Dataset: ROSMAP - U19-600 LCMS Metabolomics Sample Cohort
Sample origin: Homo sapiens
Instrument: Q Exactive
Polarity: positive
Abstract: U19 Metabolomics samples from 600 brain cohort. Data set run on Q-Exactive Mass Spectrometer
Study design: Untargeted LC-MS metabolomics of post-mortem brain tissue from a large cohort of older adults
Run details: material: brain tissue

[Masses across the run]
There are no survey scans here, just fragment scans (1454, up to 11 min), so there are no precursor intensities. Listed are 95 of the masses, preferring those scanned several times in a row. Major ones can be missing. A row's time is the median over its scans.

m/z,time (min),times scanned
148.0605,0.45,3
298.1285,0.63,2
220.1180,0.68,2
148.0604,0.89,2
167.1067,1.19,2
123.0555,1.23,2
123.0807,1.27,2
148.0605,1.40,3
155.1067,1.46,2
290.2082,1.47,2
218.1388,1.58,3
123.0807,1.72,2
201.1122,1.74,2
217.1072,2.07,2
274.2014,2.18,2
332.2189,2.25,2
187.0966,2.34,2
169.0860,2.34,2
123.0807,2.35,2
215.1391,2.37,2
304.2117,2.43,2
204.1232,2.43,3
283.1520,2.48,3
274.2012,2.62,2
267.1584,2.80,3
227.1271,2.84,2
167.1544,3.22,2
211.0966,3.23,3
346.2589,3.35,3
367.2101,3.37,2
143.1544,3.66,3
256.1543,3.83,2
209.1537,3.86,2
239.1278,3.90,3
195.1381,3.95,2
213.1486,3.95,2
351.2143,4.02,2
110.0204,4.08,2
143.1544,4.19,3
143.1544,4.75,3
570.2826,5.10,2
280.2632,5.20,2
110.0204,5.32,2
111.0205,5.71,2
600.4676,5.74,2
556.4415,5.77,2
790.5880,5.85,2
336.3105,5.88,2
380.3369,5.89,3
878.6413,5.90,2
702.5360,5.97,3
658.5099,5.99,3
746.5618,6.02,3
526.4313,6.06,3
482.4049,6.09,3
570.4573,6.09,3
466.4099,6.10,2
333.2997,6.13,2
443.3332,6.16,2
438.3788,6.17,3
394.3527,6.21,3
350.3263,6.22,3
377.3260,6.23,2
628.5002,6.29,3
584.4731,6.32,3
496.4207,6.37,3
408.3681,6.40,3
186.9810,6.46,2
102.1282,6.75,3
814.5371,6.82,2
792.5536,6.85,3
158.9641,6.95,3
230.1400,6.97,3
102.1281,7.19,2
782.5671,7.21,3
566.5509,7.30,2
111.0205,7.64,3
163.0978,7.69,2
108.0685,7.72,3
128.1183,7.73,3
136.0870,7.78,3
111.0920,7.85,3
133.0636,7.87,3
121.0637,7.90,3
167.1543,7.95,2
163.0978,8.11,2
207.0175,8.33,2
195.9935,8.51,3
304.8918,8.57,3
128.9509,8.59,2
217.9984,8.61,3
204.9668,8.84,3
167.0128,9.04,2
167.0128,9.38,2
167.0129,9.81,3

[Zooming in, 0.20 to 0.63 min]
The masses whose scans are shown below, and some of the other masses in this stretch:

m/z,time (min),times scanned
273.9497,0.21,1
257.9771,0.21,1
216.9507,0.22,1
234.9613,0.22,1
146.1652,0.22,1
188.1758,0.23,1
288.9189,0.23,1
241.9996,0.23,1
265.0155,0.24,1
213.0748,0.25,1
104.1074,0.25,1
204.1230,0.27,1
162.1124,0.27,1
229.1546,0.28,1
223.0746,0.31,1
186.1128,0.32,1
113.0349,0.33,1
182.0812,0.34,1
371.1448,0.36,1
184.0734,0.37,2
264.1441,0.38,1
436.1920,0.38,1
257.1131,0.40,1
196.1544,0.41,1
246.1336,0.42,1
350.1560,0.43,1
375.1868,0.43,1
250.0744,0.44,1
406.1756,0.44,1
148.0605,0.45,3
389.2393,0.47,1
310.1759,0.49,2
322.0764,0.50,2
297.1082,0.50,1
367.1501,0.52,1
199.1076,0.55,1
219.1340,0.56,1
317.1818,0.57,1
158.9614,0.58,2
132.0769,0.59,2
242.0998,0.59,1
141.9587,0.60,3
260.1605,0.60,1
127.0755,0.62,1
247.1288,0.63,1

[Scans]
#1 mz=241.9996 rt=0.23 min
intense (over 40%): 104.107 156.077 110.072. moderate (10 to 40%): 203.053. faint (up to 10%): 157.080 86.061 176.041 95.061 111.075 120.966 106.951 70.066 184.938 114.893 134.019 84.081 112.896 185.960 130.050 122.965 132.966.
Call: Likely inorganic or metal-containing ion. This scan alone may not settle the call.

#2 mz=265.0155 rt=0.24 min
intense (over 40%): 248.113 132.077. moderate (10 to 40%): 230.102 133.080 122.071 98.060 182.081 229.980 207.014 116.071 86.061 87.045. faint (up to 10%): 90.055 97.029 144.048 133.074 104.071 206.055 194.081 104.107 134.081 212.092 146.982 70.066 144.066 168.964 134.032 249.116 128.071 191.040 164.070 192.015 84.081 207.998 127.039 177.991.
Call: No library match. No confident formula. Precursor loses H2O + NH3 to 229.980. Low-mass fragments fit 97.029 C5H5O2+.

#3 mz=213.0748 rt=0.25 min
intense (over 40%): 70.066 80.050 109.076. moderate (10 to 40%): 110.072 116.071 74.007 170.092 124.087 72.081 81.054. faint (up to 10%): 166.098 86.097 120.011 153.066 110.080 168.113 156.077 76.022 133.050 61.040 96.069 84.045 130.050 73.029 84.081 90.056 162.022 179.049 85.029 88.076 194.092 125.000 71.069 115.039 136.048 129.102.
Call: Tentatively Arginine, NC(N)=NCCCC(N)C(=O)O (C6H14N4O2, [M+K]+). This scan alone may not settle the call.
Assigned peaks:
m/z 70.066 C4H8N+ (C2H6KN3O2 lost)
m/z 72.081 C4H10N+ (C2H4KN3O2 lost)
m/z 73.029 C3H5O2+ (C3H9KN4 lost)
m/z 80.050 C5H6N+
m/z 84.045 C4H6NO+ (C2H8KN3O lost)
m/z 84.081 C5H10N+ (CH4KN3O2 lost)
m/z 85.029 C4H5O2+ (C2H9KN4 lost)
m/z 86.097 C5H12N+ (CH2KN3O2 lost)
m/z 88.076 C4H10NO+ (C2H4KN3O lost)
m/z 90.056 C3H8NO2+ (C3H6KN3 lost)
m/z 109.076 C6H9N2+
m/z 110.072 C5H8N3+
m/z 116.071 C5H10NO2+ (CH4KN3 lost)
m/z 124.087 C6H10N3+
m/z 125.000 C4H6KO2+ (C2H8N4 lost)
m/z 129.102 C6H13N2O+ (HKN2O lost)
m/z 156.077 C6H10N3O2+
Chance of each structure for C6H14N4O2 [M+K]+:
Arginine, NC(N)=NCCCC(N)C(=O)O, p=53%
something else, p=47%

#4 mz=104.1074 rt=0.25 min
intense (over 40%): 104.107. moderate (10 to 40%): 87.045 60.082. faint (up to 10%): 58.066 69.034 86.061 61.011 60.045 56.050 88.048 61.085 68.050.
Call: Composition C5H14NO+; not identified further.

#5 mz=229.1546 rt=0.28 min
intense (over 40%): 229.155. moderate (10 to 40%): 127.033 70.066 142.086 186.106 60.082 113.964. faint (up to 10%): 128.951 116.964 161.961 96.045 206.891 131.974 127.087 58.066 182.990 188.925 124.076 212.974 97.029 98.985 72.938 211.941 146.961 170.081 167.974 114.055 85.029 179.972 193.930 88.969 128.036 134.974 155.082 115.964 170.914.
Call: Ion formula probably C11H21N2O3+. This scan alone may not settle the call.

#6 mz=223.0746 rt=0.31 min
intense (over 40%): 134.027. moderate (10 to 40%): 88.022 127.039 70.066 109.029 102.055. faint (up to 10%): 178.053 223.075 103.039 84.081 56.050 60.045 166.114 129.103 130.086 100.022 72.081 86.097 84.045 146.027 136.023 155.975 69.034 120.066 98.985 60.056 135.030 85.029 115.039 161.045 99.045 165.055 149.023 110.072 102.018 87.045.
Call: Tentatively Cystathionine, NC(CCSCC(N)C(=O)O)C(=O)O (C7H14N2O4S, [M+H]+).
Assigned peaks:
m/z 56.050 C3H6N+ (C4H9NO4S lost)
m/z 60.045 C2H6NO+ (C5H9NO3S lost)
m/z 69.034 C4H5O+ (C3H10N2O3S lost)
m/z 70.066 C4H8N+ (C3H7NO4S lost)
m/z 72.081 C4H10N+ (C3H5NO4S lost)
m/z 84.045 C4H6NO+ (C3H9NO3S lost)
m/z 84.081 C5H10N+ (C2H5NO4S lost)
m/z 86.097 C5H12N+ (C2H3NO4S lost)
m/z 88.022 C3H6NS+ (C4H9NO4 lost)
m/z 100.022 C4H6NS+ (C3H9NO4 lost)
m/z 102.055 C4H8NO2+ (C3H7NO2S lost)
m/z 103.039 C4H7O3+ (C3H8N2OS lost)
m/z 109.029 C6H5O2+
m/z 127.039 C6H7O3+
m/z 129.103 C6H13N2O+ (CH2O3S lost)
m/z 130.086 C6H12NO2+ (CH3NO2S lost)
m/z 134.027 C4H8NO2S+ (C3H7NO2 lost)
m/z 146.027 C5H8NO2S+ (C2H7NO2 lost)
m/z 178.053 C6H12NO3S+ (CH3NO lost)
m/z 223.075 precursor
Chance of each structure for C7H14N2O4S [M+H]+:
Cystathionine, NC(CCSCC(N)C(=O)O)C(=O)O, p=57%
something else, p=43%

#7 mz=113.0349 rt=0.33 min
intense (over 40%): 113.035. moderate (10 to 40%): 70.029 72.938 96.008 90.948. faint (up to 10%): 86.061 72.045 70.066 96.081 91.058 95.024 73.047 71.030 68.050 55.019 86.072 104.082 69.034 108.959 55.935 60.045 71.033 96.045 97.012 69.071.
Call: Likely Uracil, O=c1cc[nH]c(=O)[nH]1 (C4H4N2O2, [M+H]+).

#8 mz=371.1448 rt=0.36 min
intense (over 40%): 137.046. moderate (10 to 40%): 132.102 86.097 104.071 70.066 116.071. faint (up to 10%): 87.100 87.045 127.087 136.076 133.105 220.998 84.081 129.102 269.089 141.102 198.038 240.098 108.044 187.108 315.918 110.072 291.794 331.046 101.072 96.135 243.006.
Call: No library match. No confident formula. Low-mass fragments fit 137.046 C5H5N4O+, 132.102 C6H14NO2+, 127.087 C6H11N2O+, 116.071 C5H10NO2+, 104.071 C4H10NO2+, 87.045 C4H7O2+, 86.097 C5H12N+. Possible markers: 86.097 (leucine or isoleucine immonium).

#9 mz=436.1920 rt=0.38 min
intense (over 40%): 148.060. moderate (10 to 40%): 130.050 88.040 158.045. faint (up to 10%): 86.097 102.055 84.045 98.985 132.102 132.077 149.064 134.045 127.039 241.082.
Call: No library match. Formula candidates: C17H30N3O10+, score 0.18. Low-mass fragments fit 132.102 C6H14NO2+, 130.050 C5H8NO3+, 102.055 C4H8NO2+, 88.040 C3H6NO2+, 86.097 C5H12N+, 84.045 C4H6NO+.

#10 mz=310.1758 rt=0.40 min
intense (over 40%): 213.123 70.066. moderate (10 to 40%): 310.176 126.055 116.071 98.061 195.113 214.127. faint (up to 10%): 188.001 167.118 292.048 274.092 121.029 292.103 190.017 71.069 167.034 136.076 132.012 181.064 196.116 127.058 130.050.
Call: Likely Pro-Pro-Pro, O=C(O)C1CCCN1C(=O)C1CCCN1C(=O)C1CCCN1 or a close isomer (C15H23N3O4, [M+H]+). Likely class: Polypeptides.
Assigned peaks:
m/z 70.066 C4H8N+
m/z 98.061 C5H8NO+
m/z 116.071 C5H10NO2+ (C10H14N2O2 lost)
m/z 126.055 C6H8NO2+ (C9H16N2O2 lost)
m/z 167.118 C9H15N2O+ (C6H9NO3 lost)
m/z 195.113 C10H15N2O2+ (C5H9NO2 lost)
m/z 213.123 C10H17N2O3+ (C5H7NO lost)
m/z 310.176 precursor

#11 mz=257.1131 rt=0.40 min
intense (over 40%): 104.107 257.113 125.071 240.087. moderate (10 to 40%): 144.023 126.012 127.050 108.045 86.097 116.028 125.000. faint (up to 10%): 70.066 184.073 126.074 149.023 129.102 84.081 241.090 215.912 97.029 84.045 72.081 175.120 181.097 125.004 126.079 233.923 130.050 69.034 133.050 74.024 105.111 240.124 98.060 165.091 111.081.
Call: Tentatively 1-(beta-Ribofuranosyl)-1,4-dihydronicotinamide, NC(=O)C1=CN(C2OC(CO)C(O)C2O)C=CC1 (C11H16N2O5, [M+H]+).
Assigned peaks:
m/z 70.066 C4H8N+ (C7H9NO5 lost)
m/z 84.045 C4H6NO+ (C7H11NO4 lost)
m/z 84.081 C5H10N+ (C6H7NO5 lost)
m/z 86.097 C5H12N+ (C6H5NO5 lost)
m/z 97.029 C5H5O2+ (C6H12N2O3 lost)
m/z 104.107 C5H14NO+ (C6H3NO4 lost)
m/z 108.045 C6H6NO+ (C5H11NO4 lost)
m/z 125.071 C6H9N2O+ (C5H8O4 lost)
m/z 127.050 C5H7N2O2+ (C6H10O3 lost)
m/z 129.102 C6H13N2O+ (C5H4O4 lost)
m/z 149.023 C8H5O3+
m/z 240.087 C11H14NO5+ (NH3 lost)
m/z 257.113 precursor
Chance of each structure for C11H16N2O5 [M+H]+:
1-(beta-Ribofuranosyl)-1,4-dihydronicotinamide, NC(=O)C1=CN(C2OC(CO)C(O)C2O)C=CC1, p=61%
something else, p=39%

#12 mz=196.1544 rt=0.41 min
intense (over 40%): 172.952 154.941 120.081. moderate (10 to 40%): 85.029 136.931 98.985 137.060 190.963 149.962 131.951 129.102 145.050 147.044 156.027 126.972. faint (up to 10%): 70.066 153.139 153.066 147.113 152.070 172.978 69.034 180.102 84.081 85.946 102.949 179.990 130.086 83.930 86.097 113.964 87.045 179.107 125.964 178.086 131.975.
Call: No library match. No confident formula.

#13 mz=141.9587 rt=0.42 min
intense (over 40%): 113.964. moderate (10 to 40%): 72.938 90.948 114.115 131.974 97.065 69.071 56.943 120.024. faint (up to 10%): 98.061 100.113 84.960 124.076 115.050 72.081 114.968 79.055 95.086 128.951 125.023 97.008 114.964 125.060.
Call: Likely inorganic or metal-containing ion.

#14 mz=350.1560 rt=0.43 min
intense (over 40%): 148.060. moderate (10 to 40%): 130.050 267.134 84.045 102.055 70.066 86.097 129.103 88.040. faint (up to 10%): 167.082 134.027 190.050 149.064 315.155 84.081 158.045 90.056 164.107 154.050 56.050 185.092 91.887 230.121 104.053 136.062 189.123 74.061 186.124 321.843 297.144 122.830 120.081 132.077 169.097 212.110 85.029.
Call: Ion C13H24N3O8+, likely [M+NH4]+ of C13H20N2O8; structure open. This scan alone may not settle the call.
Assigned peaks:
m/z 56.050 C3H6N+
m/z 70.066 C4H8N+
m/z 84.045 C4H6NO+
m/z 84.081 C5H10N+
m/z 86.097 C5H12N+
m/z 88.040 C3H6NO2+
m/z 90.056 C3H8NO2+
m/z 102.055 C4H8NO2+
m/z 129.103 C6H13N2O+
m/z 130.050 C5H8NO3+
m/z 148.060 C5H10NO4+
m/z 154.050 C7H8NO3+ (C6H16N2O5 lost)
m/z 158.045 C6H8NO4+ (C7H16N2O4 lost)
m/z 164.107 C10H14NO+ (C3H10N2O7 lost)
m/z 167.082 C8H11N2O2+ (C5H13NO6 lost)
m/z 185.092 C8H13N2O3+ (C5H11NO5 lost)
m/z 190.050 C10H8NO3+

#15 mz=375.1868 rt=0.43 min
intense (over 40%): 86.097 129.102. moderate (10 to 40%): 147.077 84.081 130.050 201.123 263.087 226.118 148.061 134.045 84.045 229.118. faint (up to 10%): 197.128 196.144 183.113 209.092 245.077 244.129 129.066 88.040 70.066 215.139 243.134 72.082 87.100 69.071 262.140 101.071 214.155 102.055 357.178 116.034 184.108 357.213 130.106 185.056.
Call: Tentatively Ile-Glu-Asn, CCC(C)C(N)C(=O)NC(CCC(=O)O)C(=O)NC(CC(N)=O)C(=O)O or a related isomer (C15H26N4O7, [M+H]+).
Assigned peaks:
m/z 69.071 C5H9+
m/z 70.066 C4H8N+
m/z 72.082 C4H10N+
m/z 84.045 C4H6NO+
m/z 84.081 C5H10N+
m/z 86.097 C5H12N+
m/z 88.040 C3H6NO2+
m/z 101.071 C4H9N2O+
m/z 102.055 C4H8NO2+
m/z 129.066 C5H9N2O2+
m/z 129.102 C6H13N2O+
m/z 130.050 C5H8NO3+
m/z 134.045 C4H8NO4+
m/z 147.077 C5H11N2O3+
m/z 148.061 C5H10NO4+
m/z 183.113 C9H15N2O2+ (C6H12N2O5 lost)
m/z 196.144 C10H18N3O+ (C5H9NO6 lost)
m/z 197.128 C10H17N2O2+ (C5H10N2O5 lost)
m/z 201.123 C9H17N2O3+ (C6H10N2O4 lost)
m/z 209.092 C10H13N2O3+ (C5H14N2O4 lost)
m/z 214.155 C10H20N3O2+ (C5H7NO5 lost)
m/z 215.139 C10H19N2O3+ (C5H8N2O4 lost)
m/z 226.118 C10H16N3O3+ (C5H11NO4 lost)
m/z 229.118 C10H17N2O4+ (C5H10N2O3 lost)
m/z 243.134 C11H19N2O4+ (C4H8N2O3 lost)
m/z 244.129 C10H18N3O4+ (C5H9NO3 lost)
m/z 245.077 C9H13N2O6+ (C6H14N2O lost)
m/z 262.140 C10H20N3O5+ (C5H7NO2 lost)
m/z 357.178 C15H25N4O6+ (H2O lost)

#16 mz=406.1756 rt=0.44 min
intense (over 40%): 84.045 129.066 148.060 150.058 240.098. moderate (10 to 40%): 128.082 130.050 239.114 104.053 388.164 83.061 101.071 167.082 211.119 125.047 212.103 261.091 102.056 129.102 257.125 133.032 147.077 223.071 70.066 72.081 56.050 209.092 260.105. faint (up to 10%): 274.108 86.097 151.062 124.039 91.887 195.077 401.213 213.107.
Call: Tentatively Gln-Gln-Met, CSCCC(NC(=O)C(CCC(N)=O)NC(=O)C(N)CCC(N)=O)C(=O)O or a related isomer (C15H27N5O6S, [M+H]+).
Assigned peaks:
m/z 56.050 C3H6N+
m/z 70.066 C4H8N+
m/z 72.081 C4H10N+
m/z 83.061 C4H7N2+
m/z 84.045 C4H6NO+
m/z 86.097 C5H12N+
m/z 101.071 C4H9N2O+
m/z 102.056 C4H8NO2+
m/z 104.053 C4H10NS+
m/z 124.039 C6H6NO2+
m/z 125.047 C6H7NO2+•
m/z 128.082 C5H10N3O+
m/z 129.066 C5H9N2O2+
m/z 129.102 C6H13N2O+
m/z 130.050 C5H8NO3+
m/z 133.032 C5H9O2S+
m/z 147.077 C5H11N2O3+
m/z 148.060 C5H10NO4+
m/z 150.058 C5H12NO2S+
m/z 167.082 C8H11N2O2+
m/z 195.077 C9H11N2O3+
m/z 209.092 C10H13N2O3+ (C5H15N3O3S lost)
m/z 212.103 C9H14N3O3+ (C6H14N2O3S lost)
m/z 223.071 C8H9N5O3+•
m/z 239.114 C10H15N4O3+ (C5H13NO3S lost)
m/z 240.098 C10H14N3O4+ (C5H14N2O2S lost)
m/z 257.125 C10H17N4O4+ (C5H11NO2S lost)
m/z 261.091 C10H17N2O4S+ (C5H11N3O2 lost)
m/z 274.108 C7H20N3O6S+ (C8H8N2 lost)

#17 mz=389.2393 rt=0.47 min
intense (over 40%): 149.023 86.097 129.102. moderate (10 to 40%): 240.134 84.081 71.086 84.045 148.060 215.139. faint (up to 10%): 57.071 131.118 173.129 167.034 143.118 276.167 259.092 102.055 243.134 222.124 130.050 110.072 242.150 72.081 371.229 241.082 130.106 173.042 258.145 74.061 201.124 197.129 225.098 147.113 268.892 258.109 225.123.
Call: Tentatively Lys-Glu-Ile, CCC(C)C(NC(=O)C(CCC(=O)O)NC(=O)C(N)CCCCN)C(=O)O or a related isomer (C17H32N4O6, [M+H]+).
Assigned peaks:
m/z 57.071 C4H9+
m/z 71.086 C5H11+
m/z 72.081 C4H10N+
m/z 74.061 C3H8NO+
m/z 84.045 C4H6NO+
m/z 84.081 C5H10N+
m/z 86.097 C5H12N+
m/z 102.055 C4H8NO2+
m/z 110.072 C5H8N3+
m/z 129.102 C6H13N2O+
m/z 130.050 C5H8NO3+
m/z 131.118 C6H15N2O+
m/z 143.118 C7H15N2O+
m/z 147.113 C6H15N2O2+
m/z 148.060 C5H10NO4+
m/z 149.023 C8H5O3+
m/z 167.034 C8H7O4+
m/z 173.129 C8H17N2O2+
m/z 197.129 C10H17N2O2+ (C7H16N2O4 lost)
m/z 201.124 C9H17N2O3+ (C8H16N2O3 lost)
m/z 215.139 C10H19N2O3+ (C7H14N2O3 lost)
m/z 240.134 C11H18N3O3+ (C6H15NO3 lost)
m/z 242.150 C11H20N3O3+ (C6H13NO3 lost)
m/z 243.134 C11H19N2O4+ (C6H14N2O2 lost)
m/z 258.145 C11H20N3O4+ (C6H13NO2 lost)
m/z 259.092 C10H15N2O6+ (C7H18N2 lost)
m/z 371.229 C17H31N4O5+ (H2O lost)

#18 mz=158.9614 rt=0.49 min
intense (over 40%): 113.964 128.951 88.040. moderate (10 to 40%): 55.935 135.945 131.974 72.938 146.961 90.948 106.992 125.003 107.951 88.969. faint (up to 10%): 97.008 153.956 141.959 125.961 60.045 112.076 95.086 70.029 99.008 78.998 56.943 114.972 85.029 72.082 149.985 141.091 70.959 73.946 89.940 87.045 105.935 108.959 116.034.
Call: Likely salt cluster ion.

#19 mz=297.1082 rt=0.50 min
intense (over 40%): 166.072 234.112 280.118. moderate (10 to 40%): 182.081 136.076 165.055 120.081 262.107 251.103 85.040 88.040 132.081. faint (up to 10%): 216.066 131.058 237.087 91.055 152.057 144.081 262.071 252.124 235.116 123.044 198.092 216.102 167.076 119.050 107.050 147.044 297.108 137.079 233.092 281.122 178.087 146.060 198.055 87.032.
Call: Tentatively Aspartyltyrosine, NC(CC(=O)O)C(=O)NC(Cc1ccc(O)cc1)C(=O)O or a related isomer (C13H16N2O6, [M+H]+).
Assigned peaks:
m/z 85.040 C3H5N2O+
m/z 88.040 C3H6NO2+
m/z 91.055 C7H7+
m/z 107.050 C7H7O+ (C6H10N2O5 lost)
m/z 119.050 C8H7O+ (C5H10N2O5 lost)
m/z 120.081 C8H10N+ (C5H7NO6 lost)
m/z 123.044 C7H7O2+ (C6H10N2O4 lost)
m/z 132.081 C9H10N+ (C4H7NO6 lost)
m/z 136.076 C8H10NO+ (C5H7NO5 lost)
m/z 144.081 C10H10N+ (C3H7NO6 lost)
m/z 165.055 C9H9O3+ (C4H8N2O3 lost)
m/z 166.072 C5H12NO5+ (C8H5NO lost)
m/z 182.081 C9H12NO3+ (C4H5NO3 lost)
m/z 216.066 C12H10NO3+
m/z 251.103 C12H15N2O4+ (CH2O2 lost)
m/z 262.071 C13H12NO5+ (H2O + NH3 lost)
m/z 297.108 precursor

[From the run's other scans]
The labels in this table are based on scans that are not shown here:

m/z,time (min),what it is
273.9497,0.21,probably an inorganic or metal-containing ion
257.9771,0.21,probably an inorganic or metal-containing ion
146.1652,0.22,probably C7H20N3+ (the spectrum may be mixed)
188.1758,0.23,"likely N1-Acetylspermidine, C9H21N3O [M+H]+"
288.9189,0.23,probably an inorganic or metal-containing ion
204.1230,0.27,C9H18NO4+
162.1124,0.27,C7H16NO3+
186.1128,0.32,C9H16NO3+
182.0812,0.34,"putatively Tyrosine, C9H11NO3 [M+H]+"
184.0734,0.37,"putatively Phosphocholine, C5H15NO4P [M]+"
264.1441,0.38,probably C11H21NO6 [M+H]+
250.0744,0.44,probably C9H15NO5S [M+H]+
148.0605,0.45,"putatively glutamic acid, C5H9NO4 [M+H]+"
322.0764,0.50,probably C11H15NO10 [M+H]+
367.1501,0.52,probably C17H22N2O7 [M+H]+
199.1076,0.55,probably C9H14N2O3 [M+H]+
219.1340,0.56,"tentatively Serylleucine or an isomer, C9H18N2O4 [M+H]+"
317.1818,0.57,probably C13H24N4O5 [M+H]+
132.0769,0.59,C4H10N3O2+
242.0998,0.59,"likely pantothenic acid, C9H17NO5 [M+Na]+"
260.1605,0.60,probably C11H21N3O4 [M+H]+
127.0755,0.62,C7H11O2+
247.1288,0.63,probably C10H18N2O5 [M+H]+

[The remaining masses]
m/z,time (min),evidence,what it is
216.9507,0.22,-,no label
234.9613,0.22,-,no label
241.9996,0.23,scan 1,probably an inorganic or metal-containing ion
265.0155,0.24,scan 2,no label
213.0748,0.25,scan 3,"tentatively Arginine, C6H14N4O2 [M+K]+"
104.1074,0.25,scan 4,probably C5H14NO+
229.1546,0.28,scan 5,tentatively C11H21N2O3+
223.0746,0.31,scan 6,"tentatively Cystathionine, C7H14N2O4S [M+H]+"
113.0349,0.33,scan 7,"likely Uracil, C4H4N2O2 [M+H]+"
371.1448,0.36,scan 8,no label
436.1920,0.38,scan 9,no label
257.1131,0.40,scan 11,"tentatively 1-(beta-Ribofuranosyl)-1,4-dihydronicotinamide, C11H16N2O5 [M+H]+"
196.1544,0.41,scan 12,no label
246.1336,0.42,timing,probably [M+H-H2O]+ of the molecule that gives 264.1441 (C11H21NO6)
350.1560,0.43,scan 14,probably C13H20N2O8 [M+NH4]+
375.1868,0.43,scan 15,"tentatively Ile-Glu-Asn or an isomer, C15H26N4O7 [M+H]+"
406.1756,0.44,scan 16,"tentatively Gln-Gln-Met or an isomer, C15H27N5O6S [M+H]+"
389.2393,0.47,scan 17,"tentatively Lys-Glu-Ile or an isomer, C17H32N4O6 [M+H]+"
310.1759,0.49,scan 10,"likely Pro-Pro-Pro or an isomer, C15H23N3O4 [M+H]+"
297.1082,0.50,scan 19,"tentatively Aspartyltyrosine or an isomer, C13H16N2O6 [M+H]+"
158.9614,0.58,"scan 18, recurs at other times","probably a salt cluster ion (perhaps background, or a peak's tail)"
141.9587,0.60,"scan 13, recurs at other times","probably an inorganic or metal-containing ion (perhaps background, or a peak's tail)"

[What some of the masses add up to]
- At 0.38 min, 2 masses probably come from one molecule, C11H21NO6: 264.1441 [M+H]+ and 246.1336 [M+H-H2O]+.